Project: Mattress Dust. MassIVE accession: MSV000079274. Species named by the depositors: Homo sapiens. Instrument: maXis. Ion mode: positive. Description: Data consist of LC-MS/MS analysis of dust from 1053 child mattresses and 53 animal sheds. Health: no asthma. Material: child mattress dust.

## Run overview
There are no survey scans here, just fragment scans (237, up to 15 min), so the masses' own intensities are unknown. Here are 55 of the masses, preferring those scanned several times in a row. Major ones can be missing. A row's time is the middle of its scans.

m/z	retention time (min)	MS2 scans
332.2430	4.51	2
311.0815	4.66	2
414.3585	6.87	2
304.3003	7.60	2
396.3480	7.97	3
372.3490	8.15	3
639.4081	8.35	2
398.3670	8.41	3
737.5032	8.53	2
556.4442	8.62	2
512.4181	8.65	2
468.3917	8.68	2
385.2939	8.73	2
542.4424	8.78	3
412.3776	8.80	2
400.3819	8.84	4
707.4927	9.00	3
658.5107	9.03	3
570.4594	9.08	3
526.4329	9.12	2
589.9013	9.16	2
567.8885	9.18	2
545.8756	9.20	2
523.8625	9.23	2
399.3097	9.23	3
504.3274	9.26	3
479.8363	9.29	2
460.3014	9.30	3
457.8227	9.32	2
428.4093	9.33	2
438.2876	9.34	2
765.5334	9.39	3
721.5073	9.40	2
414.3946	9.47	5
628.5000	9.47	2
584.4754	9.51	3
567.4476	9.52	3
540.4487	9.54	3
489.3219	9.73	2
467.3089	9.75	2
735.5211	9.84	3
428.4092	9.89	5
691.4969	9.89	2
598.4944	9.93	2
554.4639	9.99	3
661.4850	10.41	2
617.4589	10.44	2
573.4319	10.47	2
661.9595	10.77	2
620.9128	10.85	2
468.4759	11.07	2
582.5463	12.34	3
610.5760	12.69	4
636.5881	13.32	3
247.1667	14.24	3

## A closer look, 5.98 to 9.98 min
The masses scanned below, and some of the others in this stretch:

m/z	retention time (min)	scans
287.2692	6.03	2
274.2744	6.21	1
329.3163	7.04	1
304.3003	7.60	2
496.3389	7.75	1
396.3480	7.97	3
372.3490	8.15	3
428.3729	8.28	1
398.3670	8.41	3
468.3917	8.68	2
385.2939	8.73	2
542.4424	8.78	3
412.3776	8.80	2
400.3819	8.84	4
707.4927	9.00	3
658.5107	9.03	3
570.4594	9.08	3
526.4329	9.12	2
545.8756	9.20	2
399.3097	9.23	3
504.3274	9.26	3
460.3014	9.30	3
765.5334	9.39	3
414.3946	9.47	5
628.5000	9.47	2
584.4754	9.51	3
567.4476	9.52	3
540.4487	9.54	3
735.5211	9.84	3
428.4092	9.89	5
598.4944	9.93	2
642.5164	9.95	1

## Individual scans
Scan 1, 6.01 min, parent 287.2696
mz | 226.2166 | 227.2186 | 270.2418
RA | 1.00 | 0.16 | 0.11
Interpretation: C16H35N2O2+; most likely C16H34N2O2 as [M+H]+. No structure assigned.
Peak formulas, by exact mass:
- 226.2166: C14H28NO+ loss of C2H7NO
- 270.2418: C16H32NO2+ loss of NH3
Structure candidates for C16H34N2O2 [M+H]+, most likely first:
- 0.47 N-[2-(2-hydroxyethylamino)ethyl]dodecanamide, CCCCCCCCCCCC(=O)NCCNCCO
- 0.05 N-(2-aminoethyl)-N-(2-hydroxyethyl)dodecanamide, CCCCCCCCCCCC(=O)N(CCN)CCO
- 0.48 something else

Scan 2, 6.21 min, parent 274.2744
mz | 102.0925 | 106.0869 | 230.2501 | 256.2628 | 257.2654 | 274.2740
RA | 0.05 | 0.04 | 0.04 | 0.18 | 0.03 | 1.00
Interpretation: C16H36NO2+; most likely C16H35NO2 as [M+H]+. No structure assigned.
Peak formulas, by exact mass:
- 102.0925: C5H12NO+ loss of C11H24O
- 106.0869: C4H12NO2+ loss of C12H24
- 230.2501: C14H32NO+ loss of C2H4O
- 256.2628: C16H34NO+ loss of H2O
- 274.2740: C16H36NO2+ (precursor)
Structure candidates, most likely first:
- 0.37 Lauryldiethanolamine, CCCCCCCCCCCCN(CCO)CCO as [M+H]+
- 0.07 Palmitic acid, CCCCCCCCCCCCCCCC(=O)O as [M+NH4]+
- 0.56 something else

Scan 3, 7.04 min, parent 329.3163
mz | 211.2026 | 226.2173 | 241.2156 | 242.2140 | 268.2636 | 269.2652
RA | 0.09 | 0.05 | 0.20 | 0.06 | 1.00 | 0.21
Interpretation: C19H41N2O2+; most likely C19H40N2O2 as [M+H]+. No structure assigned.
Peak formulas, by exact mass:
- 226.2173: C14H28NO+ loss of C5H13NO
- 241.2156: C15H29O2+ loss of C4H12N2
- 242.2140: C14H28NO2+ loss of C5H13N
- 268.2636: C17H34NO+ loss of C2H7NO
Structure candidates for C19H40N2O2 [M+H]+, most likely first:
- 0.48 N,N-dimethyl-3-(tetradecanoylamino)propan-1-amine oxide, CCCCCCCCCCCCCC(=O)NCCC[N+](C)(C)[O-]
- 0.52 something else

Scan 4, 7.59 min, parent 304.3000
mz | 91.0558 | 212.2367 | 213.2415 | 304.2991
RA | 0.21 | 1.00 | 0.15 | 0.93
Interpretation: Benzododecinium, CCCCCCCCCCCC[N+](C)(C)Cc1ccccc1 or a close isomer (C21H38N, [M]+). Class: Benzene and substituted derivatives.
Peak formulas, by exact mass:
- 91.0558: C7H7+
- 212.2367: C14H30N+ loss of C7H8
- 304.2991: C21H38N+ (precursor)

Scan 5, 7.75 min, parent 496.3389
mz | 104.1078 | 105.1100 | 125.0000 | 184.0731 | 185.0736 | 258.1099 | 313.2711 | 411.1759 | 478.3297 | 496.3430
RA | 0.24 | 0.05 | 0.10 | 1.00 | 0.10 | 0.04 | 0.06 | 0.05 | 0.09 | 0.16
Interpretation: Fragments are those of a lysophosphatidylcholine. Mass fits LPC 16:0, C24H50NO7P, as [M+H]+.
Peak formulas, by exact mass:
- 104.1078: C5H14NO+
- 125.0000: C2H6O4P+
- 184.0731: C5H15NO4P+
- 313.2711: C19H37O3+ loss of C5H14NO4P
- 478.3297: C24H49NO6P+ loss of H2O
- 496.3430: C24H51NO7P+ (precursor)

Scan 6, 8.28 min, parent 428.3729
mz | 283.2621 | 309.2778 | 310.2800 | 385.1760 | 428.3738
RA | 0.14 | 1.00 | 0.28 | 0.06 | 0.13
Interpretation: Composition C25H50NO4+; not identified further.
Peak formulas, by exact mass:
- 283.2621: C18H35O2+ loss of C7H15NO2
- 309.2778: C20H37O2+ loss of C5H13NO2
- 428.3738: C25H50NO4+ (precursor)

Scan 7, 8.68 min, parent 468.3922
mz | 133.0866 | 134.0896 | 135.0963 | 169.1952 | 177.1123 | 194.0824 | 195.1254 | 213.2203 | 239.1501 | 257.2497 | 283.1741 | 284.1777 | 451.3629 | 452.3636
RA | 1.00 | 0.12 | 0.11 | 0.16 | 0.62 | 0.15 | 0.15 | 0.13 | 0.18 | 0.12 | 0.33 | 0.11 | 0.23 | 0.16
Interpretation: C24H54NO7+; most likely C24H50O7 as [M+NH4]+. No structure assigned. Class: Organooxygen compounds.
Peak formulas, by exact mass:
- 169.1952: C12H25+
- 213.2203: C14H29O+
- 239.1501: C10H23O6+
- 257.2497: C16H33O2+
- 283.1741: C12H27O7+ loss of C12H27N
- 451.3629: C24H51O7+ loss of NH3

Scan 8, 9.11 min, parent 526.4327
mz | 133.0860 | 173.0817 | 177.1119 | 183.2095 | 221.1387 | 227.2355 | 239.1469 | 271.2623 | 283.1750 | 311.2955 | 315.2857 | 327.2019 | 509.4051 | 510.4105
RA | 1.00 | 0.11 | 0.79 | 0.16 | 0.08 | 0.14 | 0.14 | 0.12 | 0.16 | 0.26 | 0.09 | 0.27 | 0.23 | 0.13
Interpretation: C27H60NO8+; most likely C27H56O8 as [M+NH4]+. No structure assigned. Class: Organooxygen compounds.
Peak formulas, by exact mass:
- 173.0817: C8H13O4+
- 183.2095: C13H27+
- 227.2355: C15H31O+
- 239.1469: C10H23O6+
- 271.2623: C17H35O2+
- 283.1750: C12H27O7+
- 327.2019: C14H31O8+ loss of C13H29N
- 509.4051: C27H57O8+ loss of NH3
Structure candidates for C27H56O8 [M+NH4]+, most likely first:
- 0.23 CCCCCCCCCCCCCOCCOCCOCCOCCOCCOCCOCCO
- 0.15 CC(C)CCCCCCCCCCOCCOCCOCCOCCOCCOCCOCCO
- 0.62 something else

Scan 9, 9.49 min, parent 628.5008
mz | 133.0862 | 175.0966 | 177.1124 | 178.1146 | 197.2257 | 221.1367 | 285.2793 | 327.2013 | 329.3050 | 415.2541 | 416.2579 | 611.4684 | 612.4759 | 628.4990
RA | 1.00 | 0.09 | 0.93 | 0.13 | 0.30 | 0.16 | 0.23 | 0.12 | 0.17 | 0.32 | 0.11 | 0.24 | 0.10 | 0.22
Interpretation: C32H70NO10+; most likely C32H66O10 as [M+NH4]+. No structure assigned. Class: Organooxygen compounds.
Peak formulas, by exact mass:
- 175.0966: C8H15O4+
- 197.2257: C14H29+
- 221.1367: C10H21O5+
- 285.2793: C18H37O2+
- 327.2013: C14H31O8+
- 329.3050: C20H41O3+
- 415.2541: C18H39O10+
- 611.4684: C32H67O10+ loss of NH3
- 628.4990: C32H70NO10+ (precursor)
Structure candidates for C32H66O10 [M+NH4]+, most likely first:
- 0.49 CCCCCCCCCCCCCCOCCOCCOCCOCCOCCOCCOCCOCCOCCO
- 0.51 something else

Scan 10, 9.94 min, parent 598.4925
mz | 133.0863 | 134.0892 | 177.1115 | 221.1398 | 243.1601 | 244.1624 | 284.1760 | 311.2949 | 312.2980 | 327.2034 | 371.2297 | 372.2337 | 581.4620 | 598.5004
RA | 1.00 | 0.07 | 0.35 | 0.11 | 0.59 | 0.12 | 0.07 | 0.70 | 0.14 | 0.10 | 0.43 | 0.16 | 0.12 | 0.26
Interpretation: C31H68NO9+; most likely C31H64O9 as [M+NH4]+. No structure assigned. Class: Organooxygen compounds.
Peak formulas, by exact mass:
- 243.1601: C13H23O4+
- 311.2949: C20H39O2+
- 327.2034: C14H31O8+
- 371.2297: C16H35O9+
- 581.4620: C31H65O9+ loss of NH3
Structure candidates for C31H64O9 [M+NH4]+, most likely first:
- 0.39 CCCCCCCCCCCCCCCOCCOCCOCCOCCOCCOCCOCCOCCO
- 0.05 CC(C)CCCC(C)CCCC(C)CCOCCOCCOCCOCCOCCOCCOCCOCCO
- 0.56 something else

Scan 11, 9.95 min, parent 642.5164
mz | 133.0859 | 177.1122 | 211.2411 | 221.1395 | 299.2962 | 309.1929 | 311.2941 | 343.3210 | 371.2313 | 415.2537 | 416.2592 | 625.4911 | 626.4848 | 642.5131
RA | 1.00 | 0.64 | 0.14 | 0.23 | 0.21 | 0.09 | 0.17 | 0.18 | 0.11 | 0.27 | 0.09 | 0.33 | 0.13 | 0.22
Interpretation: C33H72NO10+; most likely C33H68O10 as [M+NH4]+. No structure assigned. Class: Organooxygen compounds.
Peak formulas, by exact mass:
- 211.2411: C15H31+
- 221.1395: C10H21O5+
- 299.2962: C19H39O2+
- 311.2941: C20H39O2+
- 343.3210: C21H43O3+
- 371.2313: C16H35O9+
- 415.2537: C18H39O10+
- 625.4911: C33H69O10+ loss of NH3
- 626.4848: C32H68NO10+ loss of CH4
- 642.5131: C33H72NO10+ (precursor)
Structure candidates for C33H68O10 [M+NH4]+, most likely first:
- 0.45 CCCCCCCCCCCCCCCOCCOCCOCCOCCOCCOCCOCCOCCOCCO
- 0.55 something else

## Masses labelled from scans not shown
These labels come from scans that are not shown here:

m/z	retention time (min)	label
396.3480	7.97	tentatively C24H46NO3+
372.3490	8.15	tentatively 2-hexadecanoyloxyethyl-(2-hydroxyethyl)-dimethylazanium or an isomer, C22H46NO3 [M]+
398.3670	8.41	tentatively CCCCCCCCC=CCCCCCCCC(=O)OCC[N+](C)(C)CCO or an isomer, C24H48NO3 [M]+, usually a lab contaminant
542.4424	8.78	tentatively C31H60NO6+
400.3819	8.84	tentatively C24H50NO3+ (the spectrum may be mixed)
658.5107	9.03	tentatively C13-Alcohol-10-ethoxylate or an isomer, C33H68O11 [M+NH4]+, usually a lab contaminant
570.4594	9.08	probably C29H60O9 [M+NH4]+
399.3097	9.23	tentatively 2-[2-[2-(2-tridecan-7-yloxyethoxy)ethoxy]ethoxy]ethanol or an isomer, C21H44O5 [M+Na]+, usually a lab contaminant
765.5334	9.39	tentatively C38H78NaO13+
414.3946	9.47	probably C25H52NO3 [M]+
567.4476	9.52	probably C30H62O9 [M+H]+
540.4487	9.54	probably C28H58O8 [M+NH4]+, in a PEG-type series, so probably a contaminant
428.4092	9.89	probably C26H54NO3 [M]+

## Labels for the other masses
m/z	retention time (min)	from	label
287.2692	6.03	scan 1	probably C16H34N2O2 [M+H]+
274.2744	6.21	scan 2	probably C16H35NO2 [M+H]+
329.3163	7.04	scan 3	probably C19H40N2O2 [M+H]+
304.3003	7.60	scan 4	Benzododecinium or an isomer, C21H38N [M]+, usually a lab contaminant
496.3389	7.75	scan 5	LPC 16:0, C24H50NO7P [M+H]+
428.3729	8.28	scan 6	C25H50NO4+
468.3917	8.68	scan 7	probably C24H50O7 [M+NH4]+
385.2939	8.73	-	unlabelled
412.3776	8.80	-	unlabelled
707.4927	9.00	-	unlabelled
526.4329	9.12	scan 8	probably C27H56O8 [M+NH4]+
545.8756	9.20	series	probably a PEG-type polymer or detergent, in a series with steps of C2H4O
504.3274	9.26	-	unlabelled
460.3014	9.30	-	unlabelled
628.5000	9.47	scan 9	probably C32H66O10 [M+NH4]+, in a PEG-type series, so probably a contaminant
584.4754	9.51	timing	probably [M+NH4]+ of the molecule that gives 567.4476 (C30H62O9)
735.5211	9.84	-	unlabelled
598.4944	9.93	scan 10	probably C31H64O9 [M+NH4]+
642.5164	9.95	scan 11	probably C33H68O10 [M+NH4]+

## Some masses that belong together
- At 9.52 min, 2 masses probably come from one molecule, C30H62O9: 567.4476 [M+H]+ and 584.4754 [M+NH4]+.